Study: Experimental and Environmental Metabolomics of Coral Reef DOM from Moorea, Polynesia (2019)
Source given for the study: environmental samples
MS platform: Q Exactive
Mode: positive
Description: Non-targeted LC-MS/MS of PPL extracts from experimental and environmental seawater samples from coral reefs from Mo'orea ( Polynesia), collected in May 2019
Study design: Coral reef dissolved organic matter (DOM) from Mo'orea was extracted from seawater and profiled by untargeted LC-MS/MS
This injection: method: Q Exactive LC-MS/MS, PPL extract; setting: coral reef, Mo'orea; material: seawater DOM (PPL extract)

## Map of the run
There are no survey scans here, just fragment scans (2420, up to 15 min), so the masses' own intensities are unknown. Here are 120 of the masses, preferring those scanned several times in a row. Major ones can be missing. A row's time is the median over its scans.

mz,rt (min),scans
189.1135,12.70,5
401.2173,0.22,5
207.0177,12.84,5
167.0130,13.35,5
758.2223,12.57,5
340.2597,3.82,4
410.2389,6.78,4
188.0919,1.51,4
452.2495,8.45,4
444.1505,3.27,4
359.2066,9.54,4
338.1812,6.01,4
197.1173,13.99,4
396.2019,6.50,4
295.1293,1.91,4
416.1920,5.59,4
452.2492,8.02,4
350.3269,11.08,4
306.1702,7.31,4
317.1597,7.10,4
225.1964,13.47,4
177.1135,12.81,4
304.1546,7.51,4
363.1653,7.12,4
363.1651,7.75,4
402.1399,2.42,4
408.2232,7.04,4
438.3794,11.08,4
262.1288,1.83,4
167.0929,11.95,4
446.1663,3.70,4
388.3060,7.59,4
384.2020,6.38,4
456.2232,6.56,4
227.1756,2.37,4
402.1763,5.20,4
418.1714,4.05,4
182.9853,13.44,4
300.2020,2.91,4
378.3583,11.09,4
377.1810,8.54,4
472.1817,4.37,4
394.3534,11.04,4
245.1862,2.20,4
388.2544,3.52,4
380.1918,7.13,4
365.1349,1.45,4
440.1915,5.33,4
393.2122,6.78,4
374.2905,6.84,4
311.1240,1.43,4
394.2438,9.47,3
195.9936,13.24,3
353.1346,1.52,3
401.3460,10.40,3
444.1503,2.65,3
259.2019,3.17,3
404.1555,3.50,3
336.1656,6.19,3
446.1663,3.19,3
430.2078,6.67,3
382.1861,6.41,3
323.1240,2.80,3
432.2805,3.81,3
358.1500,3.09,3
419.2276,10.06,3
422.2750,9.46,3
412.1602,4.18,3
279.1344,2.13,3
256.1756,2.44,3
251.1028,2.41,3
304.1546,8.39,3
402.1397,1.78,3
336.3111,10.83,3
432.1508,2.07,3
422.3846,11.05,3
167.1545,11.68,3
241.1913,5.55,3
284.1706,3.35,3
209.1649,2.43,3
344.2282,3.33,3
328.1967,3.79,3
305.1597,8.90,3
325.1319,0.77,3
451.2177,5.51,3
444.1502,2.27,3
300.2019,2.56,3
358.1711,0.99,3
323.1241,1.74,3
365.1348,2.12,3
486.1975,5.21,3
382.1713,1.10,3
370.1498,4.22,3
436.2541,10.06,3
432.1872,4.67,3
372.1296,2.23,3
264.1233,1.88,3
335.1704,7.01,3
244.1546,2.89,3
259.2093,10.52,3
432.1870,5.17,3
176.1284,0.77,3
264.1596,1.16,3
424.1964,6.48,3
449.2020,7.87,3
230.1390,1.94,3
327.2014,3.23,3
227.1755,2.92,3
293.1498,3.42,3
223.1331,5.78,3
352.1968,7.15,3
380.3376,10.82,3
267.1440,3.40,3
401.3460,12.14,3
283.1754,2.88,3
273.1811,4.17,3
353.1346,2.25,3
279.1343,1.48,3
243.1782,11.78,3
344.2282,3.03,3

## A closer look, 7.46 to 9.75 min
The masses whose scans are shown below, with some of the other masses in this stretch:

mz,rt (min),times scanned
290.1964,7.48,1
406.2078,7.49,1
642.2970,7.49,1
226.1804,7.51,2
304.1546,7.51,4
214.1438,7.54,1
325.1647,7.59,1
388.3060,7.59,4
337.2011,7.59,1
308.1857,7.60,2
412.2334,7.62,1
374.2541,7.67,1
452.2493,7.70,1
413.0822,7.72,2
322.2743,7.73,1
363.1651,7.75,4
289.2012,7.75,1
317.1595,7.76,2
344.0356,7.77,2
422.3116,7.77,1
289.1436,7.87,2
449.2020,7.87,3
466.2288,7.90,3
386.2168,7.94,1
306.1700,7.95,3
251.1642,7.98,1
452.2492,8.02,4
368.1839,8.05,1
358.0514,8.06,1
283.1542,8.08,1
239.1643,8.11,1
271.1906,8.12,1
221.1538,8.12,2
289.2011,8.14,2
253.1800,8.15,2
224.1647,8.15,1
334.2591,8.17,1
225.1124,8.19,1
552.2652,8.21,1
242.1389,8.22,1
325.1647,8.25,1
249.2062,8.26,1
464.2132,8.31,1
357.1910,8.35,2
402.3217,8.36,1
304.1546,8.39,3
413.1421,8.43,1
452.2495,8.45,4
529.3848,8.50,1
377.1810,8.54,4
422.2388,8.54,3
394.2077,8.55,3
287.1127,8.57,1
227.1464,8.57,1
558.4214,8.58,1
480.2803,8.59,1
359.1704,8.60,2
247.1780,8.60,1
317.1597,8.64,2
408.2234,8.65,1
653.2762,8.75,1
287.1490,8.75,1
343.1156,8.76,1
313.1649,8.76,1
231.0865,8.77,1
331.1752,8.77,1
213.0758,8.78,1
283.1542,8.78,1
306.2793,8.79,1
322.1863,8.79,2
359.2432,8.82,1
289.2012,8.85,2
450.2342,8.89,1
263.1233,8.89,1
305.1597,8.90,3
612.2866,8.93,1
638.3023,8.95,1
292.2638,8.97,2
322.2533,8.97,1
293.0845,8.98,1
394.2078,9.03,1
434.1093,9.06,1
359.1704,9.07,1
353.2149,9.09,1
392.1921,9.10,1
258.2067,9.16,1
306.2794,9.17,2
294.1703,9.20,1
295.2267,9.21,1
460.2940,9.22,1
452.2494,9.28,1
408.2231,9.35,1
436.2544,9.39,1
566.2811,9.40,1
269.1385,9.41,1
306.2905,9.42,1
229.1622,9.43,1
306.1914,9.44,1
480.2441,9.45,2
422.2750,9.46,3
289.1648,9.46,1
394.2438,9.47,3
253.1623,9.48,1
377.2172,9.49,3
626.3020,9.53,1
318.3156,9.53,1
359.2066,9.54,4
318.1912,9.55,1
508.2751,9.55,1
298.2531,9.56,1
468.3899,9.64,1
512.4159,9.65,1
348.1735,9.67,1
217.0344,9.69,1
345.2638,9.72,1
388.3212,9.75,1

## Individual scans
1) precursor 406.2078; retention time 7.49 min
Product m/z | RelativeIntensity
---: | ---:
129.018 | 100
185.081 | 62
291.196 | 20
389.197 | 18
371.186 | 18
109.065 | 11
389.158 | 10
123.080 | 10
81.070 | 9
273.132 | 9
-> Tentative composition C18H32NO9+. Another ion of the same compound would help confirm this.
Annotated peaks:
  m/z 185.081 C9H13O4+
  m/z 129.018 C5H5O4+
  m/z 123.080 C8H11O+
  m/z 109.065 C7H9O+
  m/z 81.070 C6H9+

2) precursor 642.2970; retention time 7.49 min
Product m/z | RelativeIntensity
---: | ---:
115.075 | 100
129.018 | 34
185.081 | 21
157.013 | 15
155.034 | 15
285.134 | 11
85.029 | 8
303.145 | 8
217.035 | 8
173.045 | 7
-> Tentative composition C27H48NO16+.
Annotated peaks:
  m/z 303.145 C14H23O7+
  m/z 285.134 C14H21O6+
  m/z 217.035 C8H9O7+
  m/z 185.081 C9H13O4+
  m/z 173.045 C7H9O5+
  m/z 157.013 C6H5O5+
  m/z 155.034 C7H7O4+
  m/z 129.018 C5H5O4+
  m/z 115.075 C6H11O2+
  m/z 85.029 C4H5O2+

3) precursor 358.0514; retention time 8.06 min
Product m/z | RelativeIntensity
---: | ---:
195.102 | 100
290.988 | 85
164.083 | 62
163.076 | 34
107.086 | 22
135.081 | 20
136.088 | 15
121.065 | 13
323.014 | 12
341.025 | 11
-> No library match. Candidate ion formulas, none certain: C14H17NO6PS+, score 0.58; C15H17ClNO5S+, score 0.35. The first would be C14H16NO6PS as [M+H]+. Assuming C14H17NO6PS+: assigned product ions: 341.025 C14H14O6PS+, 323.014 C14H12O5PS+, 290.988 C13H8O4PS+, 195.102 C11H15O3+, 163.076 C10H11O2+, 135.081 C9H11O+, 121.065 C8H9O+, 107.086 C8H11+. Mass differences fit NH3 to 341.025, H2O + NH3 to 323.014.

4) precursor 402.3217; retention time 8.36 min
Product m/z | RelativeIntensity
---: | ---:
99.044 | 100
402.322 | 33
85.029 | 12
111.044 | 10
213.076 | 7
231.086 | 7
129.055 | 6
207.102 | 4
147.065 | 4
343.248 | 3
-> Tentative composition C22H44NO5+.
Annotated peaks:
  m/z 402.322 precursor
  m/z 129.055 C6H9O3+
  m/z 111.044 C6H7O2+
  m/z 99.044 C5H7O2+
  m/z 85.029 C4H5O2+

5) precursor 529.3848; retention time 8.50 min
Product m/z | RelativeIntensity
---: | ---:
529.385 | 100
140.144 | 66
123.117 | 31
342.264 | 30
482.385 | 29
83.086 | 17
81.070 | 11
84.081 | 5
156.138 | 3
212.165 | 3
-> Tentative composition C28H53N2O7+.
Annotated peaks:
  m/z 529.385 precursor
  m/z 342.264 C19H36NO4+
  m/z 212.165 C12H22NO2+
  m/z 156.138 C9H18NO+
  m/z 140.144 C9H18N+
  m/z 123.117 C9H15+
  m/z 84.081 C5H10N+
  m/z 83.086 C6H11+
  m/z 81.070 C6H9+

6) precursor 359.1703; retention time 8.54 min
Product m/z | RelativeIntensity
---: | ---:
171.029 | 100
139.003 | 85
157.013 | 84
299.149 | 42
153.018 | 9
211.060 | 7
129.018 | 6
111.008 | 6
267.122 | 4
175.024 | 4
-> Likely formula C17H26O8 ([M+H]+, ion C17H27O8+).
Annotated peaks:
  m/z 299.149 C15H23O6+ loss of C2H4O2
  m/z 211.060 C10H11O5+
  m/z 171.029 C7H7O5+
  m/z 157.013 C6H5O5+
  m/z 153.018 C7H5O4+
  m/z 129.018 C5H5O4+
  m/z 111.008 C5H3O3+

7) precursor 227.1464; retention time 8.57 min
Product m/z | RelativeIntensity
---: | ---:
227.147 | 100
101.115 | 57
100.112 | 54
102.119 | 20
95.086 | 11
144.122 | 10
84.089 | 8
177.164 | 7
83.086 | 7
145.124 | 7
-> The ion is C13H23OS+. A better scan would help confirm this.

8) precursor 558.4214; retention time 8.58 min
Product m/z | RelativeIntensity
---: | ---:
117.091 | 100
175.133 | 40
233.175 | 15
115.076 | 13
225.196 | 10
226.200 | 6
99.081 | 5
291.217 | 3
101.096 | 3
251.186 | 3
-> [M+NH4]+ of C27H56O10; best candidate, uncertain: PPG (9), CC(O)COC(C)COC(C)COC(C)COC(C)COC(C)COC(C)COC(C)COC(C)CO.
Ranked candidates for C27H56O10 [M+NH4]+:
  PPG (9), CC(O)COC(C)COC(C)COC(C)COC(C)COC(C)COC(C)COC(C)COC(C)CO: 66%
  other: 34%
Annotated peaks:
  m/z 233.175 C12H25O4+
  m/z 175.133 C9H19O3+
  m/z 117.091 C6H13O2+
  m/z 115.076 C6H11O2+
  m/z 99.081 C6H11O+

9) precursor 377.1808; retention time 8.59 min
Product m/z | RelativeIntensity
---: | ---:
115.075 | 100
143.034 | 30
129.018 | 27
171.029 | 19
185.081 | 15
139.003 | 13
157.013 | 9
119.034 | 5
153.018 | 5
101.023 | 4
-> [M+H]+ of C17H28O9; a weak lead is CCCCOC(=O)CC(O)(CC(=O)OCCCC)C(=O)OCC(=O)OC or something close to it.
Annotated peaks:
  m/z 185.081 C9H13O4+
  m/z 171.029 C7H7O5+
  m/z 157.013 C6H5O5+
  m/z 153.018 C7H5O4+
  m/z 143.034 C6H7O4+
  m/z 129.018 C5H5O4+
  m/z 119.034 C4H7O4+
  m/z 115.075 C6H11O2+
  m/z 101.023 C4H5O3+

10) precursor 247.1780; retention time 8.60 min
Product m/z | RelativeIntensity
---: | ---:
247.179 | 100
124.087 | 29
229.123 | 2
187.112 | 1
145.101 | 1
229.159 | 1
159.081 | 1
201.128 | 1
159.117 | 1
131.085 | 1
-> The ion is C13H24N2NaO+. Another ion of the same compound would help confirm this.

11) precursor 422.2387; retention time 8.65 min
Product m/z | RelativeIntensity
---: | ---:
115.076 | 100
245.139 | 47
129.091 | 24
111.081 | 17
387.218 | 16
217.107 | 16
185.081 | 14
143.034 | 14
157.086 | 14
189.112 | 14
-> Tentative composition C19H36NO9+.
Annotated peaks:
  m/z 245.139 C12H21O5+
  m/z 217.107 C10H17O5+
  m/z 189.112 C9H17O4+
  m/z 185.081 C9H13O4+
  m/z 157.086 C8H13O3+
  m/z 143.034 C6H7O4+
  m/z 129.091 C7H13O2+
  m/z 115.076 C6H11O2+
  m/z 111.081 C7H11O+

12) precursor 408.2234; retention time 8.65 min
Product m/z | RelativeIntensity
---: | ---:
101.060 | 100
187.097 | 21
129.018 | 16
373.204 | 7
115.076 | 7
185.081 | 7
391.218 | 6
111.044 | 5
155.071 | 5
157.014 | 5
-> Likely formula C18H30O9 ([M+NH4]+, ion C18H34NO9+).
Annotated peaks:
  m/z 187.097 C9H15O4+
  m/z 185.081 C9H13O4+
  m/z 157.014 C6H5O5+
  m/z 155.071 C8H11O3+
  m/z 129.018 C5H5O4+
  m/z 115.076 C6H11O2+
  m/z 111.044 C6H7O2+
  m/z 101.060 C5H9O2+

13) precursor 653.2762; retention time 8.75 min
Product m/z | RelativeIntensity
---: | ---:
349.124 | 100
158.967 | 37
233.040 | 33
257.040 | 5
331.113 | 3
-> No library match. Candidate ion formulas, none certain: C29H50O12PS+, score 0.63. The first would be C29H49O12PS as [M+H]+. Assuming C29H50O12PS+: fragments: 349.124 C15H26O5PS+, 257.040 C11H14O3PS+, 233.040 C9H14O3PS+.

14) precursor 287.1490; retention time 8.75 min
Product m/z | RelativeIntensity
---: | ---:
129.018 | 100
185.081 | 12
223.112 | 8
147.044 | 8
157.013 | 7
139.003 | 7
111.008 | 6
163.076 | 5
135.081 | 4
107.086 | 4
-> Tentative composition C14H23O6+.
Annotated peaks:
  m/z 185.081 C9H13O4+
  m/z 157.013 C6H5O5+
  m/z 147.044 C9H7O2+
  m/z 135.081 C9H11O+
  m/z 129.018 C5H5O4+
  m/z 111.008 C5H3O3+
  m/z 107.086 C8H11+

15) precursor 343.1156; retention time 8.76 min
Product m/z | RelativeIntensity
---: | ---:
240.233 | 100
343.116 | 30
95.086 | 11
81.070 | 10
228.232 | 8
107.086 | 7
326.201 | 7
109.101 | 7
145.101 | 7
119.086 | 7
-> The ion is C14H24KO7+. Another ion of the same compound would help confirm this.

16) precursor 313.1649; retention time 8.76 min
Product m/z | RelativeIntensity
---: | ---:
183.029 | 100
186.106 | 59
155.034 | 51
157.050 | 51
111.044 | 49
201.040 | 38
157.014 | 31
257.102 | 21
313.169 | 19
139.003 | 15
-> Likely formula C16H24O6 ([M+H]+, ion C16H25O6+).
Annotated peaks:
  m/z 257.102 C12H17O6+ loss of C4H8
  m/z 201.040 C8H9O6+
  m/z 183.029 C8H7O5+
  m/z 157.050 C7H9O4+
  m/z 157.014 C6H5O5+
  m/z 155.034 C7H7O4+
  m/z 111.044 C6H7O2+

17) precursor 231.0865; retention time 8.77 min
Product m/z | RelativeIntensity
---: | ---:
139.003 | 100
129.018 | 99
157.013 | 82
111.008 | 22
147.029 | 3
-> The ion is C10H15O6+.
Annotated peaks:
  m/z 157.013 C6H5O5+ loss of C4H10O
  m/z 129.018 C5H5O4+
  m/z 111.008 C5H3O3+

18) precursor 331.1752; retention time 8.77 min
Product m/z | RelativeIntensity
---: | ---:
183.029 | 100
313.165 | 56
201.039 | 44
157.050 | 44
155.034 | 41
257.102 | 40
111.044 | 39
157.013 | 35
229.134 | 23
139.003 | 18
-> Likely formula C16H26O7 ([M+H]+, ion C16H27O7+).
Annotated peaks:
  m/z 313.165 C16H25O6+ loss of H2O
  m/z 257.102 C12H17O6+ loss of C4H10O
  m/z 201.039 C8H9O6+
  m/z 157.050 C7H9O4+
  m/z 157.013 C6H5O5+
  m/z 155.034 C7H7O4+
  m/z 111.044 C6H7O2+

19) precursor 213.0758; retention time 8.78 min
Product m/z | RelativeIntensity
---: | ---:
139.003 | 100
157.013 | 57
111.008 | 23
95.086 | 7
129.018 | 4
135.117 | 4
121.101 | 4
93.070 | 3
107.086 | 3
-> Likely formula C10H12O5 ([M+H]+, ion C10H13O5+).
Ranked candidates for C10H12O5 [M+H]+:
  butyl 2-(2,5-dioxofuran-3-yl)acetate, CCCCOC(=O)CC1=CC(=O)OC1=O: 8%
  5-butoxycarbonylfuran-2-carboxylic acid, CCCCOC(=O)c1ccc(C(=O)O)o1: 4%
  CC(C)COC(=O)C=C1C=C(O)C(=O)O1: 4%
  other: 84%
Annotated peaks:
  m/z 157.013 C6H5O5+ loss of C4H8
  m/z 129.018 C5H5O4+ loss of C5H8O
  m/z 111.008 C5H3O3+
  m/z 95.086 C7H11+

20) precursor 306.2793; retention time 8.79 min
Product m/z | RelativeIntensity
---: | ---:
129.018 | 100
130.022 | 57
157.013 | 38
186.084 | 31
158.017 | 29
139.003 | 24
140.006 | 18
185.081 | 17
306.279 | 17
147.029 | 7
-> The ion is C20H36NO+. A better scan would help confirm this. Much of the strong signal is not assigned to this ion.

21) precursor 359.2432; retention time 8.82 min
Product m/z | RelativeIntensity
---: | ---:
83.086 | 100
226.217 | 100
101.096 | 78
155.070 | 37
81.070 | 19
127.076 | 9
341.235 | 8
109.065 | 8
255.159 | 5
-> Likely formula C19H34O6 ([M+H]+, ion C19H35O6+).
Annotated peaks:
  m/z 255.159 C14H23O4+
  m/z 155.070 C8H11O3+
  m/z 127.076 C7H11O2+
  m/z 109.065 C7H9O+
  m/z 101.096 C6H13O+
  m/z 83.086 C6H11+
  m/z 81.070 C6H9+

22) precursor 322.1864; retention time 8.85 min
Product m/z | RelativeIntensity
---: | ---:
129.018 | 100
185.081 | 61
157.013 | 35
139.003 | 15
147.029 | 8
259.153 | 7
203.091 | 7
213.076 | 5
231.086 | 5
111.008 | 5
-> [M+NH4]+ of C14H24O7; a weak lead is 1,3-Dibutyl citrate, CCCCOC(=O)CC(O)(CC(=O)OCCCC)C(=O)O or something close to it. Likely class: Carboxylic acids and derivatives.
Ranked candidates for C14H24O7 [M+NH4]+:
  1,3-Dibutyl citrate, CCCCOC(=O)CC(O)(CC(=O)OCCCC)C(=O)O: 28%
  5-butoxy-3-butoxycarbonyl-3-hydroxy-5-oxopentanoic acid, CCCCOC(=O)CC(O)(CC(=O)O)C(=O)OCCCC: 9%
  other: 63%
Annotated peaks:
  m/z 203.091 C9H15O5+
  m/z 157.013 C6H5O5+
  m/z 147.029 C5H7O5+
  m/z 129.018 C5H5O4+
  m/z 111.008 C5H3O3+

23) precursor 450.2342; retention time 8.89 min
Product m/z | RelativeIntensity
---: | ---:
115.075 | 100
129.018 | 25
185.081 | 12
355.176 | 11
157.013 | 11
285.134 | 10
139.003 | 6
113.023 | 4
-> Tentative composition C20H36NO10+. Another ion of the same compound would help confirm this.
Annotated peaks:
  m/z 355.176 C18H27O7+
  m/z 285.134 C14H21O6+
  m/z 185.081 C9H13O4+
  m/z 157.013 C6H5O5+
  m/z 129.018 C5H5O4+
  m/z 115.075 C6H11O2+

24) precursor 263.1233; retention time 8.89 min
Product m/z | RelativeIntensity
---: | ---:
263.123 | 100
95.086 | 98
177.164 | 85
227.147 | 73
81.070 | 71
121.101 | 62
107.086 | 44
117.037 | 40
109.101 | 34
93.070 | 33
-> Tentative composition C13H24ClOS+.
Annotated peaks:
  m/z 263.123 precursor
  m/z 227.147 C13H23OS+ loss of HCl
  m/z 177.164 C13H21+
  m/z 121.101 C9H13+
  m/z 117.037 C5H9OS+
  m/z 109.101 C8H13+
  m/z 107.086 C8H11+
  m/z 95.086 C7H11+
  m/z 93.070 C7H9+
  m/z 81.070 C6H9+

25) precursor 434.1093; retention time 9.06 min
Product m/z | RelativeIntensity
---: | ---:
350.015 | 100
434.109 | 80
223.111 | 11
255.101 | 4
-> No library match. Formula: undetermined.

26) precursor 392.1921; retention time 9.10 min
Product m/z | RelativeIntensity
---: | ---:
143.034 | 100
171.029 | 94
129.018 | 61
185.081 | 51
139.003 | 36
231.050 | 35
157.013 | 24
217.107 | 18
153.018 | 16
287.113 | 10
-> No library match. Formula: undetermined. By mass alone: 171.029 C7H7O5+, 157.013 C6H5O5+, 143.034 C6H7O4+, 129.018 C5H5O4+.

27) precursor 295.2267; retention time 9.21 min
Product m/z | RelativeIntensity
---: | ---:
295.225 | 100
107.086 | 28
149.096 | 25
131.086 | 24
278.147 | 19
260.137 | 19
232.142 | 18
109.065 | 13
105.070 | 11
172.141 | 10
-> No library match. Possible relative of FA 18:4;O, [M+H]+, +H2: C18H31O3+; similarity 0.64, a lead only. Candidate ion formulas, none certain: C18H31O3+, score 0.74. Assuming C18H31O3+: assigned ions: 149.096 C10H13O+, 131.086 C10H11+, 109.065 C7H9O+, 107.086 C8H11+, 105.070 C8H9+.

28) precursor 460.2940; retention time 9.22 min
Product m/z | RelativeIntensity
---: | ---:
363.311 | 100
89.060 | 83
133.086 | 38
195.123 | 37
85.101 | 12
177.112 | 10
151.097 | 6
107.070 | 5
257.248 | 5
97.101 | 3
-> Likely CCCCCCCCCCCCOCCOCCOCCOCCOS(=O)(=O)O or a close isomer (C20H42O8S, [M+NH4]+). Likely class: Organic sulfuric acids and derivatives.
Annotated peaks:
  m/z 363.311 C20H43O5+ loss of H3NO3S
  m/z 257.248 C16H33O2+
  m/z 195.123 C8H19O5+
  m/z 177.112 C8H17O4+
  m/z 151.097 C6H15O4+
  m/z 133.086 C6H13O3+
  m/z 107.070 C4H11O3+
  m/z 89.060 C4H9O2+
  m/z 85.101 C6H13+

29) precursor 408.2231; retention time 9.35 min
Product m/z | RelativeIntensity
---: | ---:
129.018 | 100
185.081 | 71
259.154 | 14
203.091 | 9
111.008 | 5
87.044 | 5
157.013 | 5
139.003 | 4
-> [M+NH4]+ of C18H30O9; a weak lead is CCCCOC(=O)CC(O)(CC(=O)OCC(=O)OCC)C(=O)OCCCC or something close to it. Likely class: Carboxylic acids and derivatives.
Ranked candidates for C18H30O9 [M+NH4]+:
  CCCCOC(=O)CC(O)(CC(=O)OCC(=O)OCC)C(=O)OCCCC: 9%
  CCCCOC(=O)CC(O)(CC(=O)OCCCC)C(=O)OCC(=O)OCC: 7%
  CCCCOC(=O)CC(O)(CC(=O)OCCCC(=O)O)C(=O)OCCCC (in silico): 6%
  CCCCOC(=O)CC(CC(=O)OCCCC)(OC(=O)OCC)C(=O)OC: 4%
  other: 74%
Annotated peaks:
  m/z 259.154 C13H23O5+
  m/z 203.091 C9H15O5+
  m/z 185.081 C9H13O4+
  m/z 157.013 C6H5O5+
  m/z 129.018 C5H5O4+
  m/z 111.008 C5H3O3+
  m/z 87.044 C4H7O2+

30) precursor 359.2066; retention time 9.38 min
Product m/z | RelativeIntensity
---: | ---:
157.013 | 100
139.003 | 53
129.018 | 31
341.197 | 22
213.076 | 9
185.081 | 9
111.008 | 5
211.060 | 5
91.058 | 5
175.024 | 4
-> Likely formula C18H30O7 ([M+H]+, ion C18H31O7+).
Annotated peaks:
  m/z 213.076 C10H13O5+
  m/z 185.081 C9H13O4+
  m/z 157.013 C6H5O5+
  m/z 129.018 C5H5O4+
  m/z 111.008 C5H3O3+

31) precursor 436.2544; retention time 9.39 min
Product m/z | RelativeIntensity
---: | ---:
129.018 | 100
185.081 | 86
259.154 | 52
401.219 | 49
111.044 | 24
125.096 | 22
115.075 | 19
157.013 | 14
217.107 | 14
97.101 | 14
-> [M+NH4]+ of C20H34O9; a weak lead is CCCCOC(=O)COC(=O)CC(O)(CC(=O)OCCCC)C(=O)OCCCC or something close to it. Likely class: Carboxylic acids and derivatives.
Ranked candidates for C20H34O9 [M+NH4]+:
  CCCCOC(=O)COC(=O)CC(O)(CC(=O)OCCCC)C(=O)OCCCC: 14%
  CCCCOC(=O)COC(=O)C(O)(CC(=O)OCCCC)CC(=O)OCCCC: 6%
  other: 80%
Annotated peaks:
  m/z 259.154 C13H23O5+
  m/z 217.107 C10H17O5+
  m/z 185.081 C9H13O4+
  m/z 157.013 C6H5O5+
  m/z 129.018 C5H5O4+
  m/z 125.096 C8H13O+
  m/z 115.075 C6H11O2+
  m/z 111.044 C6H7O2+
  m/z 97.101 C7H13+

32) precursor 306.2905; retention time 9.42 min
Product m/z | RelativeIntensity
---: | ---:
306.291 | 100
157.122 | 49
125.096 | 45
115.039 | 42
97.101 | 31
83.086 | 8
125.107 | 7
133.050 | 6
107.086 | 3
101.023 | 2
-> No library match. Formula: undetermined. By mass alone: 125.107 C7H13N2+, 107.086 C8H11+, 101.023 C4H5O3+, 97.101 C7H13+, 83.086 C6H11+.

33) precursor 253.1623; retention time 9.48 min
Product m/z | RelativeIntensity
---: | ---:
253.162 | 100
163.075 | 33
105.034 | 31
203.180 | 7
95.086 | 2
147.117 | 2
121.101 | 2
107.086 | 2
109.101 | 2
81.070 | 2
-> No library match. Formula: undetermined. By mass alone: 147.117 C11H15+, 121.101 C9H13+, 109.101 C8H13+, 107.086 C8H11+, 95.086 C7H11+.

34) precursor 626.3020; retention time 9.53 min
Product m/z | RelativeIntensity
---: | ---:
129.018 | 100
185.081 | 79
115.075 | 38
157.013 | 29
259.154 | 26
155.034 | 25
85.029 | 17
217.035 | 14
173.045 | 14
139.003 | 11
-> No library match. Formula: undetermined. By mass alone: 173.045 C7H9O5+, 157.013 C6H5O5+, 155.034 C7H7O4+, 129.018 C5H5O4+, 115.075 C6H11O2+, 85.029 C4H5O2+.

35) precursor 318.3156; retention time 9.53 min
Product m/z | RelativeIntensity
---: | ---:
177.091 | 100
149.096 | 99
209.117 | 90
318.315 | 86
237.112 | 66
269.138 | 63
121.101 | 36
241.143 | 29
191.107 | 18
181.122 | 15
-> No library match. Formula: undetermined. By mass alone: 121.101 C9H13+.

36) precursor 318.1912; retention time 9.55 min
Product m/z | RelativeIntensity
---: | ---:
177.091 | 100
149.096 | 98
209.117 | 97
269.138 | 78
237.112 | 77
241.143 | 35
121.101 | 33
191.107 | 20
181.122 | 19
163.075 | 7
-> Likely formula C15H24O6 ([M+NH4]+, ion C15H28NO6+).
Annotated peaks:
  m/z 269.138 C14H21O5+
  m/z 241.143 C13H21O4+ loss of C2H7NO2
  m/z 237.112 C13H17O4+
  m/z 209.117 C12H17O3+
  m/z 191.107 C12H15O2+
  m/z 181.122 C11H17O2+
  m/z 163.075 C10H11O2+
  m/z 149.096 C10H13O+
  m/z 121.101 C9H13+

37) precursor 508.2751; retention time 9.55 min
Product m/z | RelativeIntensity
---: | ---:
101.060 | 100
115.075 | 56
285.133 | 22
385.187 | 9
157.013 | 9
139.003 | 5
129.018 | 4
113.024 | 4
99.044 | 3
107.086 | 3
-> Likely formula C23H38O11 ([M+NH4]+, ion C23H42NO11+).
Annotated peaks:
  m/z 285.133 C14H21O6+
  m/z 157.013 C6H5O5+
  m/z 129.018 C5H5O4+
  m/z 115.075 C6H11O2+
  m/z 101.060 C5H9O2+

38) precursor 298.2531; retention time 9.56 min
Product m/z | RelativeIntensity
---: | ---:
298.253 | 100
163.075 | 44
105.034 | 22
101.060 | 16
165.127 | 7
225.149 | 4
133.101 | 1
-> Tentative composition C21H32N+. Possibly formed in the source.

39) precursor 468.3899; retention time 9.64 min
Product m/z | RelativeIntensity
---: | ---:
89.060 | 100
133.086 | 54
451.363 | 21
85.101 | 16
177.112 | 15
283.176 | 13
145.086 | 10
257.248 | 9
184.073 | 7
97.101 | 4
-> Likely formula C24H50O7 ([M+NH4]+, ion C24H54NO7+). Likely class: Organooxygen compounds.
Ranked candidates for C24H50O7 [M+NH4]+:
  Hexaethylene glycol monododecyl ether, CCCCCCCCCCCCOCCOCCOCCOCCOCCOCCO: 38%
  CCCCCCCCCCC(C)OCCOCCOCCOCCOCCOCCO (in silico): 5%
  other: 57%
Annotated peaks:
  m/z 451.363 C24H51O7+ loss of NH3
  m/z 283.176 C12H27O7+
  m/z 257.248 C16H33O2+
  m/z 145.086 C7H13O3+
  m/z 97.101 C7H13+
  m/z 85.101 C6H13+

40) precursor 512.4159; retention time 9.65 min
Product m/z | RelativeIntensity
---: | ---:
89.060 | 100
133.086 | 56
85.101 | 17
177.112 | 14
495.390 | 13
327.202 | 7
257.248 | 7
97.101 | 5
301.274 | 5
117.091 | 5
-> [M+NH4]+ of C26H54O8; a weak lead is Dodecylheptaglycol, CCCCCCCCCCCCOCCOCCOCCOCCOCCOCCOCCO or something close to it. Likely class: Organooxygen compounds.
Annotated peaks:
  m/z 495.390 C26H55O8+ loss of NH3
  m/z 327.202 C14H31O8+
  m/z 257.248 C16H33O2+
  m/z 177.112 C8H17O4+
  m/z 133.086 C6H13O3+
  m/z 117.091 C6H13O2+
  m/z 97.101 C7H13+
  m/z 89.060 C4H9O2+
  m/z 85.101 C6H13+

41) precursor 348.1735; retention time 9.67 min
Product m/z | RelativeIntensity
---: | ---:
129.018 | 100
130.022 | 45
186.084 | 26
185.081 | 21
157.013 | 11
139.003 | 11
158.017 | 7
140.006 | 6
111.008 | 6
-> Tentative composition C16H27O8+. The selected precursor is its M+1 isotope peak.

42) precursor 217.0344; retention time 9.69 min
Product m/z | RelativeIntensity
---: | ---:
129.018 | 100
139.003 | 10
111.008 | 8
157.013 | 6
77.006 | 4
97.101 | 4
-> Likely formula C8H8O7 ([M+H]+, ion C8H9O7+).
Ranked candidates for C8H10O8 [M+H-H2O]+:
  Acetyl citrate, CC(=O)OC(=O)CC(O)(CC(=O)O)C(=O)O: 10%
  Citric acid acetate, CC(=O)OC(CC(=O)O)(CC(=O)O)C(=O)O: 4%
  3-acetyloxycarbonyl-3-hydroxypentanedioic acid, CC(=O)OC(=O)C(O)(CC(=O)O)CC(=O)O: 3%
  other: 83%
Annotated peaks:
  m/z 157.013 C6H5O5+ loss of C2H4O2
  m/z 129.018 C5H5O4+ loss of C3H4O3
  m/z 111.008 C5H3O3+

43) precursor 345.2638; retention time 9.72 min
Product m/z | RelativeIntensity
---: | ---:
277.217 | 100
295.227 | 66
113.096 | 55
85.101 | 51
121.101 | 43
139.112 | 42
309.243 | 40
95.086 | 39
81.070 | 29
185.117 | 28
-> Tentatively the lipid FA 18:1;O3 methyl ester (C19H36O5, [M+H]+).
Annotated peaks:
  m/z 309.243 C19H33O3+ loss of 2 H2O
  m/z 295.227 C18H31O3+
  m/z 277.217 C18H29O2+
  m/z 185.117 C10H17O3+
  m/z 139.112 C9H15O+
  m/z 121.101 C9H13+
  m/z 113.096 C7H13O+
  m/z 95.086 C7H11+
  m/z 85.101 C6H13+
  m/z 81.070 C6H9+

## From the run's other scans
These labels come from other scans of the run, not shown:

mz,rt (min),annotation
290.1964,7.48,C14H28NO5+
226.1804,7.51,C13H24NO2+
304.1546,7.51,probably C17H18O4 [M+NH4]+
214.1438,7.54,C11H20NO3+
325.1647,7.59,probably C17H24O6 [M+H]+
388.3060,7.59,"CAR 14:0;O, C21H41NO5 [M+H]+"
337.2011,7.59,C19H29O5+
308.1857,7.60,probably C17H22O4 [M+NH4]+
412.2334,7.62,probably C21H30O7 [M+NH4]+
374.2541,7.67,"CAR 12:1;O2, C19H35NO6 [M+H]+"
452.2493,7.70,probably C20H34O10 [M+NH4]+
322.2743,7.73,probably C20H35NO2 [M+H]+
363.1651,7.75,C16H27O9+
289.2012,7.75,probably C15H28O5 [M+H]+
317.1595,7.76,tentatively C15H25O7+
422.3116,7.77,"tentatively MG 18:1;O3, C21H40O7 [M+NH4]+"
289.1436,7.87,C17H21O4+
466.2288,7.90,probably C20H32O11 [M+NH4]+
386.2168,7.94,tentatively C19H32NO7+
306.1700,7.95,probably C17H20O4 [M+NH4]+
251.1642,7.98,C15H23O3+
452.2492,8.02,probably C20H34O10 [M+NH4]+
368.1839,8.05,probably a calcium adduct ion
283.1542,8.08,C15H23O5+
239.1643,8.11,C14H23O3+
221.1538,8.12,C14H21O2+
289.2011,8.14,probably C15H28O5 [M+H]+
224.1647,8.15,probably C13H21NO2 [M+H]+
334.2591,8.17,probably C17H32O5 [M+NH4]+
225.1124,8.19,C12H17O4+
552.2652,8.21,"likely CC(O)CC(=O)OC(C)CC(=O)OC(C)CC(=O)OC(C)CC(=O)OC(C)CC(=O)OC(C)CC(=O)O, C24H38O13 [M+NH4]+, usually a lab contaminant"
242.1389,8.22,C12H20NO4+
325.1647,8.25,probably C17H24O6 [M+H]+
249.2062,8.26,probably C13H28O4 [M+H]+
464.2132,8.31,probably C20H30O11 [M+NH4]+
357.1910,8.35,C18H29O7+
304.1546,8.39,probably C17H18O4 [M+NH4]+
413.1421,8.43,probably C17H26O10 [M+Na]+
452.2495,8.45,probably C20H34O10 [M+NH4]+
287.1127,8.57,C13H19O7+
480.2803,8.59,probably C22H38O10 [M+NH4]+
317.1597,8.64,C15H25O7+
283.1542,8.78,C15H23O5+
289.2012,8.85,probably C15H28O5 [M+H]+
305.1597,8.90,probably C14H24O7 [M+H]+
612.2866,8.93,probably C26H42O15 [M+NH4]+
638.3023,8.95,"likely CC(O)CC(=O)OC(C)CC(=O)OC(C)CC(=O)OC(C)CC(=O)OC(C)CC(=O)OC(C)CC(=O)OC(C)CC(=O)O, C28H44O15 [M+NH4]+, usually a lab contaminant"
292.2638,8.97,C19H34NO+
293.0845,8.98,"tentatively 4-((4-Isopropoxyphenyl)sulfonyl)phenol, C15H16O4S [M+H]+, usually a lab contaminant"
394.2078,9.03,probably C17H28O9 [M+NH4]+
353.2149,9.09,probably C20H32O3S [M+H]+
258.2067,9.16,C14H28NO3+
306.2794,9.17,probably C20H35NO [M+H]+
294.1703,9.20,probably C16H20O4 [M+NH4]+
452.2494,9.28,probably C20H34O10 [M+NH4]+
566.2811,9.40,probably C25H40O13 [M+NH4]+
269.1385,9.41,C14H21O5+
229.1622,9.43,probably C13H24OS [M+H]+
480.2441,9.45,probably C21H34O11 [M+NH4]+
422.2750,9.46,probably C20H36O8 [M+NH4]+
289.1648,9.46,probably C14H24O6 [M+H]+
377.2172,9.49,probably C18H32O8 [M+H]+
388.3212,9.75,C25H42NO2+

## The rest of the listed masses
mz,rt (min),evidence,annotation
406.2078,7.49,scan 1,tentatively C18H32NO9+
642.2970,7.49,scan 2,tentatively C27H48NO16+
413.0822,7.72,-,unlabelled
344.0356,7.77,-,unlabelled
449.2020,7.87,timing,probably [M+H]+ of the molecule that gives 466.2288 (C20H32O11)
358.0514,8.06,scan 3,unlabelled
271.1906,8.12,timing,probably [M+H-H2O]+ of the molecule that gives 289.2011 (C15H28O5)
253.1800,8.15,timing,probably [M+H-2H2O]+ of the molecule that gives 289.2011 (C15H28O5)
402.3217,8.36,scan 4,tentatively C22H44NO5+
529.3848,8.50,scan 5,tentatively C28H53N2O7+
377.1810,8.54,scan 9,"tentatively CCCCOC(=O)CC(O)(CC(=O)OCCCC)C(=O)OCC(=O)OC or an isomer, C17H28O9 [M+H]+"
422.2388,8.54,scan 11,tentatively C19H36NO9+
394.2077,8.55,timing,probably [M+NH4]+ of the molecule that gives 377.1810 (tentatively CCCCOC(=O)CC(O)(CC(=O)OCCCC)C(=O)OCC(=O)OC or an isomer)
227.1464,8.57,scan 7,probably C13H23OS+
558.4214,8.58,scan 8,"tentatively PPG (9), C27H56O10 [M+NH4]+, usually a lab contaminant"
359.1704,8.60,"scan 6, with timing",probably [M+H-H2O]+ of the molecule that gives 377.1810 (tentatively CCCCOC(=O)CC(O)(CC(=O)OCCCC)C(=O)OCC(=O)OC or an isomer)
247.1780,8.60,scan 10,probably C13H24N2NaO+
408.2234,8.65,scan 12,probably C18H30O9 [M+NH4]+
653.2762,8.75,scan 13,unlabelled
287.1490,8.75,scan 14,tentatively C14H23O6+
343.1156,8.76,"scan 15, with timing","probably [M+K]+ of the molecule that gives 322.1863 (tentatively 1,3-Dibutyl citrate or an isomer), usually a lab contaminant"
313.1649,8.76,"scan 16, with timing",probably [M+H-H2O]+ of the molecule that gives 331.1752 (C16H26O7)
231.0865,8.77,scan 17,C10H15O6+
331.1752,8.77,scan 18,probably C16H26O7 [M+H]+
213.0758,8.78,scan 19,probably C10H12O5 [M+H]+
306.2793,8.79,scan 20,probably C20H36NO+ (the spectrum may be mixed)
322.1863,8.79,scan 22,"tentatively 1,3-Dibutyl citrate or an isomer, C14H24O7 [M+NH4]+, usually a lab contaminant"
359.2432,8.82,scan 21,probably C19H34O6 [M+H]+
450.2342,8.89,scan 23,tentatively C20H36NO10+
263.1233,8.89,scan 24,tentatively C13H24ClOS+
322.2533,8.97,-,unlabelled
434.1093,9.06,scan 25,unlabelled
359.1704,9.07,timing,probably [M+H-H2O]+ of the molecule that gives 394.2078 (C17H28O9)
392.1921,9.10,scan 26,unlabelled
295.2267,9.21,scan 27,unlabelled
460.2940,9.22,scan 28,"likely CCCCCCCCCCCCOCCOCCOCCOCCOS(=O)(=O)O or an isomer, C20H42O8S [M+NH4]+, usually a lab contaminant"
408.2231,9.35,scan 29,"tentatively CCCCOC(=O)CC(O)(CC(=O)OCC(=O)OCC)C(=O)OCCCC or an isomer, C18H30O9 [M+NH4]+"
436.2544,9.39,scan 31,"tentatively CCCCOC(=O)COC(=O)CC(O)(CC(=O)OCCCC)C(=O)OCCCC or an isomer, C20H34O9 [M+NH4]+, usually a lab contaminant"
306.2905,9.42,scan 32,unlabelled
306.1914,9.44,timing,probably [M+NH4]+ of the molecule that gives 289.1648 (C14H24O6)
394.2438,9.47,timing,probably [M+NH4]+ of the molecule that gives 377.2172 (C18H32O8)
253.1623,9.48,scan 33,unlabelled
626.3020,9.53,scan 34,unlabelled
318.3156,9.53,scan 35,unlabelled
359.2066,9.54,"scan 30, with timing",probably [M+H-H2O]+ of the molecule that gives 377.2172 (C18H32O8)
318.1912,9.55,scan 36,probably C15H24O6 [M+NH4]+
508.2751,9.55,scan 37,probably C23H38O11 [M+NH4]+
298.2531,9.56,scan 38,tentatively C21H32N+
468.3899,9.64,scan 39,probably C24H50O7 [M+NH4]+
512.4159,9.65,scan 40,"tentatively Dodecylheptaglycol or an isomer, C26H54O8 [M+NH4]+, usually a lab contaminant"
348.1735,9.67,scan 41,perhaps an isotope peak of C16H27O8+
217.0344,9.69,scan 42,probably C8H8O7 [M+H]+
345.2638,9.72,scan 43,"tentatively FA 18:1;O3 methyl ester, C19H36O5 [M+H]+"

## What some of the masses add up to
- At 7.90 min, 2 masses probably come from one molecule, C20H32O11: 466.2288 [M+NH4]+ and 449.2020 [M+H]+.
- At 8.14 min, 3 masses probably come from one molecule, C15H28O5: 289.2011 [M+H]+, 271.1906 [M+H-H2O]+ and 253.1800 [M+H-2H2O]+.
- At 8.54 min, 3 masses probably come from one molecule, tentatively CCCCOC(=O)CC(O)(CC(=O)OCCCC)C(=O)OCC(=O)OC or an isomer (C17H28O9): 377.1810 [M+H]+, 394.2077 [M+NH4]+ and 359.1704 [M+H-H2O]+.
- At 8.77 min, 2 masses probably come from one molecule, C16H26O7: 331.1752 [M+H]+ and 313.1649 [M+H-H2O]+.
- At 8.79 min, 2 masses probably come from one molecule, tentatively 1,3-Dibutyl citrate or an isomer (C14H24O7), usually a lab contaminant: 322.1863 [M+NH4]+ and 343.1156 [M+K]+.
- At 9.03 min, 2 masses probably come from one molecule, C17H28O9: 394.2078 [M+NH4]+ and 359.1704 [M+H-H2O]+.
- At 9.46 min, 2 masses probably come from one molecule, C14H24O6: 289.1648 [M+H]+ and 306.1914 [M+NH4]+.
- At 9.49 min, 3 masses probably come from one molecule, C18H32O8: 377.2172 [M+H]+, 394.2438 [M+NH4]+ and 359.2066 [M+H-H2O]+.